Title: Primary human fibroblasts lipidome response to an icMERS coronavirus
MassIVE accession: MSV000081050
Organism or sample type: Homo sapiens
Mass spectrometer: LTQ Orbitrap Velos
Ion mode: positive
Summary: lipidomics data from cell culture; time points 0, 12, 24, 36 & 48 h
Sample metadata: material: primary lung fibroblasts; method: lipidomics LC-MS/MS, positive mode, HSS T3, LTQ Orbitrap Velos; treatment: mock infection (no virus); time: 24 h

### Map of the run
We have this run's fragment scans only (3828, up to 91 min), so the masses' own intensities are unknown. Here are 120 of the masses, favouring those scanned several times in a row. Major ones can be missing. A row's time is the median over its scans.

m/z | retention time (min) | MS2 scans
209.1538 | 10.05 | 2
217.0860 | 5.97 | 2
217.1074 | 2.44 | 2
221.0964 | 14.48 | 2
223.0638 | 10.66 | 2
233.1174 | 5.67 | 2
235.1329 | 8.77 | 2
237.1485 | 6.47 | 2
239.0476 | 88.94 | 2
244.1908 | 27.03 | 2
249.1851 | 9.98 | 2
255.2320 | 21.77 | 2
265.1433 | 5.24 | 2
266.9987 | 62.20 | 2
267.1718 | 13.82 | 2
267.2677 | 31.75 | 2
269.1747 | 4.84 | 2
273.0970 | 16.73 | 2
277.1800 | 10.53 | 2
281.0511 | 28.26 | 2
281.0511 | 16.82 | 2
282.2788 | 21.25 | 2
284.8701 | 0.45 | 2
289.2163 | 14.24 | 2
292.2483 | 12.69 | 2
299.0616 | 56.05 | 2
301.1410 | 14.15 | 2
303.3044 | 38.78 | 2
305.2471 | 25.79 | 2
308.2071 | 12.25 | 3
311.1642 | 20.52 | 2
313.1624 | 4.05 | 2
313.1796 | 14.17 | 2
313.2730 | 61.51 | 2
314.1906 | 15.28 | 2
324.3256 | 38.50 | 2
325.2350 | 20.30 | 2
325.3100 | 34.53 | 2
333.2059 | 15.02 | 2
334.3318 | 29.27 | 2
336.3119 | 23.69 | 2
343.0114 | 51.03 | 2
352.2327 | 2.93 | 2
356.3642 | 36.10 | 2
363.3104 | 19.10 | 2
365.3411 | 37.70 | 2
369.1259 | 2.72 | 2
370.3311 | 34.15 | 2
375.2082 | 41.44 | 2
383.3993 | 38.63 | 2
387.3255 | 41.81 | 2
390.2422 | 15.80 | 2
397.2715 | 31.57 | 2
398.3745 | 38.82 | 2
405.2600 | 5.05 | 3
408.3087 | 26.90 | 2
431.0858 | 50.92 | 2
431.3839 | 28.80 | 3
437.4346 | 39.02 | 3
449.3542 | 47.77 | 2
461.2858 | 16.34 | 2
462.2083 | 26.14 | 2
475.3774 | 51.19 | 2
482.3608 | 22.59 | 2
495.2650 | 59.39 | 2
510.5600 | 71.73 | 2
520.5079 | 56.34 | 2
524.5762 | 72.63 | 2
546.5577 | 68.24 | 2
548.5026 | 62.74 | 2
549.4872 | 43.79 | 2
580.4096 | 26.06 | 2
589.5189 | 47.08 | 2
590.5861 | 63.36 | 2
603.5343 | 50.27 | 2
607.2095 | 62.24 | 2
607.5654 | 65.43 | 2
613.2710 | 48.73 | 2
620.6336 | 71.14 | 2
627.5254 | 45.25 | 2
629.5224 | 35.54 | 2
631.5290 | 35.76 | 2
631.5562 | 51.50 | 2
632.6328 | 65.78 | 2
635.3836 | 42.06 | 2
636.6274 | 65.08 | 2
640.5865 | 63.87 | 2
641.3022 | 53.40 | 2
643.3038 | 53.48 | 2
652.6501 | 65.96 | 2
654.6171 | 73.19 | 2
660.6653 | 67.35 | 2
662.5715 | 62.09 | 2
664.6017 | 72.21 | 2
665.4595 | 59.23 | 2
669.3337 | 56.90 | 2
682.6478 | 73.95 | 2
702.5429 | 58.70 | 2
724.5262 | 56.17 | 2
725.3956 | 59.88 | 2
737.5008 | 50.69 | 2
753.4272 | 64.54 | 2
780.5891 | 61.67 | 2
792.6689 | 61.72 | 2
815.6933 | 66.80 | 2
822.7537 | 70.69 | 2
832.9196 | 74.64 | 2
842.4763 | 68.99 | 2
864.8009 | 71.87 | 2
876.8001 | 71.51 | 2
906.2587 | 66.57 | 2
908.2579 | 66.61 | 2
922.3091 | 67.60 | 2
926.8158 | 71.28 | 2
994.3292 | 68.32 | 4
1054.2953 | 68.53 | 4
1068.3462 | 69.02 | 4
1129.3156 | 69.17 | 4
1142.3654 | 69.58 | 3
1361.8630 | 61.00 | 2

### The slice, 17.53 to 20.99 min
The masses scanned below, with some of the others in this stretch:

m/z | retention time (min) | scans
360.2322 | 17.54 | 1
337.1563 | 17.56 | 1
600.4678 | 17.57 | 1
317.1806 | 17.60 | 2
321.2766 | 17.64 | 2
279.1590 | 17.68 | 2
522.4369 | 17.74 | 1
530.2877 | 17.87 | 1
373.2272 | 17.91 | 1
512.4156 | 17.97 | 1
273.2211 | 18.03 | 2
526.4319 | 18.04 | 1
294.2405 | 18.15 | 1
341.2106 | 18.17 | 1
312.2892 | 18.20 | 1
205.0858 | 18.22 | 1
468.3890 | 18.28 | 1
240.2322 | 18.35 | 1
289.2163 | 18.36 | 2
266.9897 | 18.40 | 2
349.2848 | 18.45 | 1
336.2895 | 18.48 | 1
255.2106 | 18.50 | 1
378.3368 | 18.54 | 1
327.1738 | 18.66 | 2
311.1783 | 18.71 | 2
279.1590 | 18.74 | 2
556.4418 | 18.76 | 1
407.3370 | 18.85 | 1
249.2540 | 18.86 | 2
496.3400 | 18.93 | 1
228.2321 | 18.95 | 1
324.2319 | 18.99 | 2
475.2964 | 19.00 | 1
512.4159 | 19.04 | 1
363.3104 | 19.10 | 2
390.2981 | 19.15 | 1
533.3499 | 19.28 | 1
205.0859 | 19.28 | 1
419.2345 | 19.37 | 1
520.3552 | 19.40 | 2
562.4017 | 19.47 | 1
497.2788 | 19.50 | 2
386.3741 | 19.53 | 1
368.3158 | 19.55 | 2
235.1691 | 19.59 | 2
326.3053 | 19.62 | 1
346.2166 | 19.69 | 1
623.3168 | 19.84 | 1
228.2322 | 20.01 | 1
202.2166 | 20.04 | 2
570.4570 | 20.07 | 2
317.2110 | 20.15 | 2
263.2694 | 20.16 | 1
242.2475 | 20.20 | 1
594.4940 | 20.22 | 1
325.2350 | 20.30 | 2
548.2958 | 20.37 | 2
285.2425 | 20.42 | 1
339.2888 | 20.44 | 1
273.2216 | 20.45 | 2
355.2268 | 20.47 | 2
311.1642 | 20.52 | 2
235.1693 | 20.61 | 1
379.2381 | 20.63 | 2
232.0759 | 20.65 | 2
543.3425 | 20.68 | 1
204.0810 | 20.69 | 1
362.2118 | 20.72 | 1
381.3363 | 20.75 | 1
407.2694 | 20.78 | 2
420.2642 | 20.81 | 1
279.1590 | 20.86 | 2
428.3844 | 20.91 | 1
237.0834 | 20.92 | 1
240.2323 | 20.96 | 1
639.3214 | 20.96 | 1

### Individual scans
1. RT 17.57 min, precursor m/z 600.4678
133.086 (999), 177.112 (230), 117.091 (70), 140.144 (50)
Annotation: [M+NH4]+ of C30H62O10; probably Polidocanol, CCCCCCCCCCCCOCCOCCOCCOCCOCCOCCOCCOCCOCCO or a near isomer. Estimated probability 0.89. Class: Organooxygen compounds.
Peak formulas, by exact mass: 117.091: C6H13O2+; 133.086: C6H13O3+; 177.112: C8H17O4+

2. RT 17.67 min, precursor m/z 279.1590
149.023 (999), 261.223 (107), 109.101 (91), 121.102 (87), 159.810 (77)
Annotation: Ion C16H23O4+, likely [M+H]+ of C16H22O4; structure open. Estimated probability 0.93.
Peak formulas, by exact mass: 109.101: C8H13+ (loss of C8H10O4); 149.023: C8H5O3+ (loss of C8H18O)

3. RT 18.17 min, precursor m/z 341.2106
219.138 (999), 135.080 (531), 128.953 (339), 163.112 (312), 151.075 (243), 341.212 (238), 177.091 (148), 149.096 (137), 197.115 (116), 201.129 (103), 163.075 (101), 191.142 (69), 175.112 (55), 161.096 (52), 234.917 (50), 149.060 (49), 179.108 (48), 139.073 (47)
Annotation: Ion C22H29O3+, likely [M+H]+ of C22H28O3; structure open. Estimated probability 0.84.
Peak formulas, by exact mass: 135.080: C9H11O+; 149.060: C9H9O2+ (loss of C13H20O); 149.096: C10H13O+ (loss of C12H16O2); 151.075: C9H11O2+ (loss of C13H18O); 161.096: C11H13O+ (loss of C11H16O2); 163.075: C10H11O2+ (loss of C12H18O); 163.112: C11H15O+ (loss of C11H14O2); 175.112: C12H15O+ (loss of C10H14O2); 177.091: C11H13O2+ (loss of C11H16O); 219.138: C14H19O2+ (loss of C8H10O); 341.212: precursor

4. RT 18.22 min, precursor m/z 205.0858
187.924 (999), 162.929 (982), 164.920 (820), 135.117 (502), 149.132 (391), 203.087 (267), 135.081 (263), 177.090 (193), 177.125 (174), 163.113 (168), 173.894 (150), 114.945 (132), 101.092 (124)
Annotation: Best ion formula, uncertain: C12H13O3+. This spectrum alone may not be enough to confirm it.

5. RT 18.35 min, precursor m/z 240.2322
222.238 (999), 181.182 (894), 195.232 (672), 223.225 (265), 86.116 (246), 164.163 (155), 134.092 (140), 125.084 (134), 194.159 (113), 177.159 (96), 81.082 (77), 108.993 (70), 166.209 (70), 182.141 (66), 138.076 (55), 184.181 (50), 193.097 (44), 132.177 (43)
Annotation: Best ion formula, uncertain: C15H30NO+. Some main peaks are unassigned, so the spectrum may be mixed.

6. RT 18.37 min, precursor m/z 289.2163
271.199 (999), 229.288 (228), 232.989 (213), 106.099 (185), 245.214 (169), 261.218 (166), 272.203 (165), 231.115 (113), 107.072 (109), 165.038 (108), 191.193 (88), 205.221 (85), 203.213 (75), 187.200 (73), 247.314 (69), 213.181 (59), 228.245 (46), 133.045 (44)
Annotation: Composition C19H29O2+; not identified further. A better scan would help confirm this. Some main peaks are unassigned, so the spectrum may be mixed.

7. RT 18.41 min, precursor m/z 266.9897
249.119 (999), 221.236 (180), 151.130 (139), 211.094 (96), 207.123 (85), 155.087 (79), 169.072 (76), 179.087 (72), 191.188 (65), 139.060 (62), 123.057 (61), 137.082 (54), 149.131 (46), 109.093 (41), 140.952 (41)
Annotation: Reads as inorganic or metal-containing ion. A better scan would help confirm this. Estimated probability 0.78.

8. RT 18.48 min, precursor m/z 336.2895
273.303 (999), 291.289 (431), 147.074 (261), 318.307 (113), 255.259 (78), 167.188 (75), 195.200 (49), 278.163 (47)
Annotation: Best ion formula, uncertain: C21H38NO2+. Some main peaks are unassigned, so the spectrum may be mixed.

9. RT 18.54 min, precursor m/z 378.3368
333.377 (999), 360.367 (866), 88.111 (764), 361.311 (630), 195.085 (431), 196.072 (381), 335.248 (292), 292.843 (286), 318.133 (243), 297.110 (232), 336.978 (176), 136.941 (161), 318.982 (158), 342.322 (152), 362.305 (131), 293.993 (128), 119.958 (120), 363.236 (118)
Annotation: Best ion formula, uncertain: C24H44NO2+. Some main peaks are unassigned, so the spectrum may be mixed.

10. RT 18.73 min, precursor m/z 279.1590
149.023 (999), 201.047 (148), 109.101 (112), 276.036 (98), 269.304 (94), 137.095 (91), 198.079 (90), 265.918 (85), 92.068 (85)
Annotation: Ion C16H23O4+, likely [M+H]+ of C16H22O4; structure open. Estimated probability 0.98.
Structure candidates for C16H22O4 [M+H]+, most likely first: 0.35 Dibutyl phthalate, CCCCOC(=O)c1ccccc1C(=O)OCCCC; 0.03 Octyl hydrogen phthalate, CCCCCCCCOC(=O)c1ccccc1C(=O)O; 0.62 none of these
Peak formulas, by exact mass: 109.101: C8H13+ (loss of C8H10O4); 149.023: C8H5O3+ (loss of C8H18O)

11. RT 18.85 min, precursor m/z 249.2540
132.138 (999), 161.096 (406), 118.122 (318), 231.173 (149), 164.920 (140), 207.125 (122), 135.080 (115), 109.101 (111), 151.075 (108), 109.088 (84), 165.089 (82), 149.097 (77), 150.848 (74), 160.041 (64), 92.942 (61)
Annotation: By mass alone: 132.138 C7H18NO+, 118.122 C6H16NO+. Formula: undetermined. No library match.

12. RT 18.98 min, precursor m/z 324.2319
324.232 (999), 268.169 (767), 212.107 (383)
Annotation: Composition C22H30NO+; not identified further. Estimated probability 1.00.
Peak formulas, by exact mass: 212.107: C14H14NO+ (loss of C8H16); 268.169: C18H22NO+ (loss of C4H8); 324.232: precursor

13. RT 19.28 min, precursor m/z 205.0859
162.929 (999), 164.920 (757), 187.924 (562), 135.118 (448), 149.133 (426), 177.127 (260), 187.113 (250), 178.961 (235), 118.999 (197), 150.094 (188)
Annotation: Reads as inorganic or metal-containing ion. Estimated probability 0.80.

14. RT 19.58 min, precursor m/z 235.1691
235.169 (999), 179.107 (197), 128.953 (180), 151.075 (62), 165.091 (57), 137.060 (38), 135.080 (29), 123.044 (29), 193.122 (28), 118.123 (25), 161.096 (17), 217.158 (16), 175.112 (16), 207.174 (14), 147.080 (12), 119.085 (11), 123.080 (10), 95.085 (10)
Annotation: Ion C15H23O2+, likely [M+H]+ of C15H22O2; structure open. Estimated probability 0.90.
Peak formulas, by exact mass: 95.085: C7H11+ (loss of C8H12O2); 119.085: C9H11+ (loss of C6H12O2); 123.044: C7H7O2+ (loss of C8H16); 123.080: C8H11O+ (loss of C7H12O); 135.080: C9H11O+ (loss of C6H12O); 137.060: C8H9O2+ (loss of C7H14); 147.080: C10H11O+ (loss of C5H12O); 151.075: C9H11O2+ (loss of C6H12); 161.096: C11H13O+ (loss of C4H10O); 165.091: C10H13O2+ (loss of C5H10); 175.112: C12H15O+ (loss of C3H8O); 179.107: C11H15O2+ (loss of C4H8); 193.122: C12H17O2+ (loss of C3H6); 207.174: C14H23O+ (loss of CO); 217.158: C15H21O+ (loss of H2O); 235.169: precursor

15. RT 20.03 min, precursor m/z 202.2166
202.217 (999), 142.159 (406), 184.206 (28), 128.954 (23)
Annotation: Ion C12H28NO+, likely [M+H]+ of C12H27NO; structure open. Estimated probability 0.87.
Peak formulas, by exact mass: 142.159: C9H20N+ (loss of C3H8O); 184.206: C12H26N+ (loss of H2O); 202.217: precursor

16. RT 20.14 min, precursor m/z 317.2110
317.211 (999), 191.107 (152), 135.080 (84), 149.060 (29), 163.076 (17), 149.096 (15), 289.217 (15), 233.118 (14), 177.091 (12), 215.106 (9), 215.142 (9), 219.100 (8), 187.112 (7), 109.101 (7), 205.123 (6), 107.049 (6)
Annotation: Composition C20H29O3+; not identified further. Estimated probability 0.99.
Peak formulas, by exact mass: 107.049: C7H7O+; 109.101: C8H13+; 135.080: C9H11O+ (loss of C11H18O2); 149.060: C9H9O2+ (loss of C11H20O); 149.096: C10H13O+ (loss of C10H16O2); 163.076: C10H11O2+ (loss of C10H18O); 177.091: C11H13O2+ (loss of C9H16O); 187.112: C13H15O+ (loss of C7H14O2); 191.107: C12H15O2+ (loss of C8H14O); 205.123: C13H17O2+ (loss of C7H12O); 215.106: C14H15O2+ (loss of C6H14O); 215.142: C15H19O+ (loss of C5H10O2); 233.118: C14H17O3+ (loss of C6H12); 289.217: C19H29O2+ (loss of CO); 317.211: precursor

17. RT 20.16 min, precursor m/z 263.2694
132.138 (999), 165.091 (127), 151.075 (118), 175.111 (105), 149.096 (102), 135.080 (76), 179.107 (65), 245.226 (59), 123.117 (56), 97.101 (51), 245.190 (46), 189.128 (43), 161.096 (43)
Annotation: The ion at 132.138 would be the monomer if this is a proton-bound dimer. By mass alone: 132.138 C7H18NO+. Formula: undetermined. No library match.

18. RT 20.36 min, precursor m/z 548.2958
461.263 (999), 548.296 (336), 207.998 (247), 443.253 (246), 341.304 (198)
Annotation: [M+Na]+ of LPS 18:0, C24H48NO9P. Estimated probability 0.90.
Peak formulas, by exact mass: 207.998: C3H8NNaO6P+; 341.304: C21H41O3+; 443.253: C21H41NaO6P+ (loss of C3H7NO3); 461.263: C21H43NaO7P+ (loss of C3H5NO2); 548.296: precursor

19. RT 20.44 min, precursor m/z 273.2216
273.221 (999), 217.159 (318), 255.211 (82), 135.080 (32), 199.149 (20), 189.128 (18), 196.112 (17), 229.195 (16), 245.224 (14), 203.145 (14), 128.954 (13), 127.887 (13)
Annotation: Composition C19H29O+; not identified further. Estimated probability 0.99.
Peak formulas, by exact mass: 135.080: C9H11O+ (loss of C10H18); 189.128: C13H17O+ (loss of C6H12); 199.149: C15H19+ (loss of C4H10O); 217.159: C15H21O+ (loss of C4H8); 229.195: C17H25+ (loss of C2H4O); 255.211: C19H27+ (loss of H2O); 273.221: precursor

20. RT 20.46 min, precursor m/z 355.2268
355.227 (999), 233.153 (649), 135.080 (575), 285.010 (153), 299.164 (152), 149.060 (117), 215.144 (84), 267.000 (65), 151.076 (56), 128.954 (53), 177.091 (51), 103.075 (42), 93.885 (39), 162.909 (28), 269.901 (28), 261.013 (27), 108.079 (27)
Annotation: Ion C23H31O3+, likely [M+H]+ of C23H30O3; structure open. Estimated probability 0.94.
Peak formulas, by exact mass: 103.075: C5H11O2+; 135.080: C9H11O+; 149.060: C9H9O2+; 151.076: C9H11O2+; 177.091: C11H13O2+ (loss of C12H18O); 215.144: C15H19O+ (loss of C8H12O2); 233.153: C15H21O2+ (loss of C8H10O); 299.164: C19H23O3+ (loss of C4H8); 355.227: precursor

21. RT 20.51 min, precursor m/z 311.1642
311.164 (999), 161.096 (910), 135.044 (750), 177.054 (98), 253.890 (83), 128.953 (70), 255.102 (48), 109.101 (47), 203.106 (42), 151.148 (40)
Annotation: Neutral formula C20H22O3 ([M+H]+); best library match Avobenzone, SMILES COc1ccc(C(=O)CC(=O)c2ccc(C(C)(C)C)cc2)cc1. Isomers are not excluded.
Peak formulas, by exact mass: 109.101: C8H13+; 135.044: C8H7O2+ methylenedioxybenzyl or methoxybenzoyl; 161.096: C11H13O+ (*C(=O)c1ccc(C(C)(C)C)cc1); 177.054: C10H9O3+ (*C(=O)CC(=O)c1ccc(OC)cc1); 203.106: C13H15O2+ (*C(=O)CC(=O)c1ccc(C(C)(C)C)cc1); 255.102: C16H15O3+ (*c1ccc(C(=O)CC(=O)c2ccc(OC)cc2)cc1); 311.164: precursor

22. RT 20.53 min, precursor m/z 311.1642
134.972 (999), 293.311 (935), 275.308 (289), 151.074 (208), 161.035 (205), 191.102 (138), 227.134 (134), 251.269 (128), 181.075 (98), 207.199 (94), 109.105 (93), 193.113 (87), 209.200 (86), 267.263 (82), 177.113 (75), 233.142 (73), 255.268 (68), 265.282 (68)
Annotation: Composition C20H23O3+; not identified further. A better scan would help confirm this. Some main peaks are unassigned, so the spectrum may be mixed.

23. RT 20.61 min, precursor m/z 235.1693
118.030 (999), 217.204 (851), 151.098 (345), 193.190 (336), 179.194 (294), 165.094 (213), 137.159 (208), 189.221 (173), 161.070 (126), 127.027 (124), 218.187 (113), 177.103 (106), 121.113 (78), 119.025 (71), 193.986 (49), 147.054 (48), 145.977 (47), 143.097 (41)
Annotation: Best ion formula, uncertain: C15H23O2+. A better scan would help confirm this. Some main peaks are unassigned, so the spectrum may be mixed.

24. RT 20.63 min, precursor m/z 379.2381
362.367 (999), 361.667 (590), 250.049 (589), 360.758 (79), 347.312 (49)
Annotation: Composition C24H31N2O2+; not identified further. A better scan would help confirm this. Some main peaks are unassigned, so the spectrum may be mixed.

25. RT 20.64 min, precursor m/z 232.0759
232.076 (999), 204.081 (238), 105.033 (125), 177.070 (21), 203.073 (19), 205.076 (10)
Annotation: [M+H-H2O]+ of C16H11NO2; a weak lead is 2-Cyano-3,3-diphenylacrylic acid, N#CC(C(=O)O)=C(c1ccccc1)c1ccccc1 or something close to it. Estimated probability 0.62.
Structure candidates for C16H11NO2 [M+H-H2O]+, most likely first: 0.40 2-Cyano-3,3-diphenylacrylic acid, N#CC(C(=O)O)=C(c1ccccc1)c1ccccc1; 0.60 none of these
Peak formulas, by exact mass: 105.033: C7H5O+ (loss of C9H5N); 177.070: C14H9+ (loss of C2HNO); 204.081: C15H10N+ (loss of CO); 232.076: precursor

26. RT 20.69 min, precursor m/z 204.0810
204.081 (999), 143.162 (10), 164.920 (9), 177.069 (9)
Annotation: Best ion formula, uncertain: C15H10N+. A better scan would help confirm this.

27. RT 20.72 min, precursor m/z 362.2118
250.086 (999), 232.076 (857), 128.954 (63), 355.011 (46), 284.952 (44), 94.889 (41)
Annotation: Tentatively Octocrylene, CCCCC(CC)COC(=O)C(C#N)=C(c1ccccc1)c1ccccc1 (C24H27NO2, [M+H]+). Estimated probability 0.62.
Structure candidates for C24H27NO2 [M+H]+, most likely first: 0.62 Octocrylene, CCCCC(CC)COC(=O)C(C#N)=C(c1ccccc1)c1ccccc1; 0.38 none of these
Peak formulas, by exact mass: 232.076: C16H10NO+ (loss of C8H18O); 250.086: C16H12NO2+ (loss of C8H16)

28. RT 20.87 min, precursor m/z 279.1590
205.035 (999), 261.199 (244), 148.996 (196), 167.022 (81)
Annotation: Composition C16H23O4+; not identified further. A better scan would help confirm this. Some main peaks are unassigned, so the spectrum may be mixed.

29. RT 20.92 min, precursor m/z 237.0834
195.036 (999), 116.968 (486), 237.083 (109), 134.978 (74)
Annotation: Reads as inorganic or metal-containing ion. Estimated probability 0.93.

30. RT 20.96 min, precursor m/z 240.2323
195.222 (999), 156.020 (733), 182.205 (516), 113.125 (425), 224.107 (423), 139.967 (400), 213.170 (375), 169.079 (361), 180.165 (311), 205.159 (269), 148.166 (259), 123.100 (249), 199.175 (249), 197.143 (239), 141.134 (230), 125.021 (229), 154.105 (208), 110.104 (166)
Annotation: Best ion formula, uncertain: C15H30NO+. Some main peaks are unassigned, so the spectrum may be mixed.

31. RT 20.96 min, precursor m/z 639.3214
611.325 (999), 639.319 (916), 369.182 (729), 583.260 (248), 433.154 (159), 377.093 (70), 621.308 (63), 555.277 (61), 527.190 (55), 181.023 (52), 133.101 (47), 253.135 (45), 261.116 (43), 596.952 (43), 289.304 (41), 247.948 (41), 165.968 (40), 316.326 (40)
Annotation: Mass differences fit CO to 611.325, C4H8 to 583.260. Formula: undetermined. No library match.

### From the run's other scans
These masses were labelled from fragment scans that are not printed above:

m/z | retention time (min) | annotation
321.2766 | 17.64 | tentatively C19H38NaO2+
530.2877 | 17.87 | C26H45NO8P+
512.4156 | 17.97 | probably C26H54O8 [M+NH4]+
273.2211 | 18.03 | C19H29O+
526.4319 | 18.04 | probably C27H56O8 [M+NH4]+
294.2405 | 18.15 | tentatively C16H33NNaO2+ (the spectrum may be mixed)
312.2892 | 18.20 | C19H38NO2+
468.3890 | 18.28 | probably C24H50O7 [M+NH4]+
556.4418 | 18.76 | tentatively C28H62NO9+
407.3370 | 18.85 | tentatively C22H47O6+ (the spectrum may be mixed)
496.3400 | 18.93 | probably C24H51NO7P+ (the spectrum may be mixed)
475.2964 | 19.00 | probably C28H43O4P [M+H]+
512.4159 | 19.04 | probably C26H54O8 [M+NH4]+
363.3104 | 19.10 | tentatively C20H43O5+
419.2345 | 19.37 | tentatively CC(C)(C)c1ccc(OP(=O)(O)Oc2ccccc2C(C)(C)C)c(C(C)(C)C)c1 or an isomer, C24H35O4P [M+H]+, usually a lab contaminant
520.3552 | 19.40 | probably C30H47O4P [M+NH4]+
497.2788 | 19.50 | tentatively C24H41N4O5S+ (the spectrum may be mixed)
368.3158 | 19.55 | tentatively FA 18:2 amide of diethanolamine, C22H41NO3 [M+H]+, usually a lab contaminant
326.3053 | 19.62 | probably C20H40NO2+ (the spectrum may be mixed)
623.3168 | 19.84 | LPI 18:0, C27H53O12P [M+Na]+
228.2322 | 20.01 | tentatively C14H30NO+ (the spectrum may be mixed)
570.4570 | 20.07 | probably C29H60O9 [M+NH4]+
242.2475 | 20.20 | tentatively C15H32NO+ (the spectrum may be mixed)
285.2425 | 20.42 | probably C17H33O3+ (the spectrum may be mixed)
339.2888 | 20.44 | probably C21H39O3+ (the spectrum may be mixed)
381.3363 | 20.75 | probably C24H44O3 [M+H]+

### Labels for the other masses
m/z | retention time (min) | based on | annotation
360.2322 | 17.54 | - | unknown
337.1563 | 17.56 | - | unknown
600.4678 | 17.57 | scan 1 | likely Polidocanol or an isomer, C30H62O10 [M+NH4]+, usually a lab contaminant
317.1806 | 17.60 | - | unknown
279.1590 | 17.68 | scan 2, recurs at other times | probably C16H22O4 [M+H]+ (perhaps background, or a peak's tail)
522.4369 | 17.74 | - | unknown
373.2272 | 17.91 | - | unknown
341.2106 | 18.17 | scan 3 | probably C22H28O3 [M+H]+
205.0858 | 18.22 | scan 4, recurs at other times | tentatively C12H13O3+ (perhaps background, or a peak's tail)
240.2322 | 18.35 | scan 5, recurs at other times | tentatively C15H30NO+ (the spectrum may be mixed) (perhaps background, or a peak's tail)
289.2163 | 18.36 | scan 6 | probably C19H29O2+ (the spectrum may be mixed)
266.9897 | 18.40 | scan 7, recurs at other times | probably an inorganic or metal-containing ion (perhaps background, or a peak's tail)
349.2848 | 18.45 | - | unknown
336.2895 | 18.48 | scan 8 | tentatively C21H38NO2+ (the spectrum may be mixed)
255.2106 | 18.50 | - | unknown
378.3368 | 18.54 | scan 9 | tentatively C24H44NO2+ (the spectrum may be mixed)
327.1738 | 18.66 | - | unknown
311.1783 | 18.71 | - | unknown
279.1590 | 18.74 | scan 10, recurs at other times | probably C16H22O4 [M+H]+ (perhaps background, or a peak's tail)
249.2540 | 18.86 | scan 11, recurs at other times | unknown (perhaps background, or a peak's tail)
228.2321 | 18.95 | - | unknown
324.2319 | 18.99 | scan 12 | C22H30NO+
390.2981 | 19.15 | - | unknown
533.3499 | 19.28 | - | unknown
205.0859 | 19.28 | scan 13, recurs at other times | probably an inorganic or metal-containing ion (perhaps background, or a peak's tail)
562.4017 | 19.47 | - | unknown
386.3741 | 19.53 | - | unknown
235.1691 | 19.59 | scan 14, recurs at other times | probably C15H22O2 [M+H]+ (perhaps background, or a peak's tail)
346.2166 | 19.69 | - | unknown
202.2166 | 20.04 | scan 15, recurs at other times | probably C12H27NO [M+H]+ (perhaps background, or a peak's tail)
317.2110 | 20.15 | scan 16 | C20H29O3+
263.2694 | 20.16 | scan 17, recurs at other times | unknown (perhaps background, or a peak's tail)
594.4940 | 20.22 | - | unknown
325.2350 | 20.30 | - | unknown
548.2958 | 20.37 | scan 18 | LPS 18:0, C24H48NO9P [M+Na]+
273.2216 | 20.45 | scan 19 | C19H29O+
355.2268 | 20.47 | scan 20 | probably C23H30O3 [M+H]+
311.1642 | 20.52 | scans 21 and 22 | putatively Avobenzone, C20H22O3 [M+H]+
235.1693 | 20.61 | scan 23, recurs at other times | tentatively C15H23O2+ (the spectrum may be mixed) (perhaps background, or a peak's tail)
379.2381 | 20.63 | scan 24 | probably C24H31N2O2+ (the spectrum may be mixed)
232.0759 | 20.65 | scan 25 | tentatively 2-Cyano-3,3-diphenylacrylic acid or an isomer, C16H11NO2 [M+H-H2O]+
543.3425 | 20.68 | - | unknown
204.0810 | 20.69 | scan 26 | tentatively C15H10N+
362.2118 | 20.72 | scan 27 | tentatively Octocrylene, C24H27NO2 [M+H]+, usually a lab contaminant
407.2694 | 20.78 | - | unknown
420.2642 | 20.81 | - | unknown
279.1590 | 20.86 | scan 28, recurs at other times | probably C16H23O4+ (the spectrum may be mixed) (perhaps background, or a peak's tail)
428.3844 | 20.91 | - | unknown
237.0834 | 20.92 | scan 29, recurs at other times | probably an inorganic or metal-containing ion (perhaps background, or a peak's tail)
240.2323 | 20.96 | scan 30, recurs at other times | tentatively C15H30NO+ (the spectrum may be mixed) (perhaps background, or a peak's tail)
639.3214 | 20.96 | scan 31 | unknown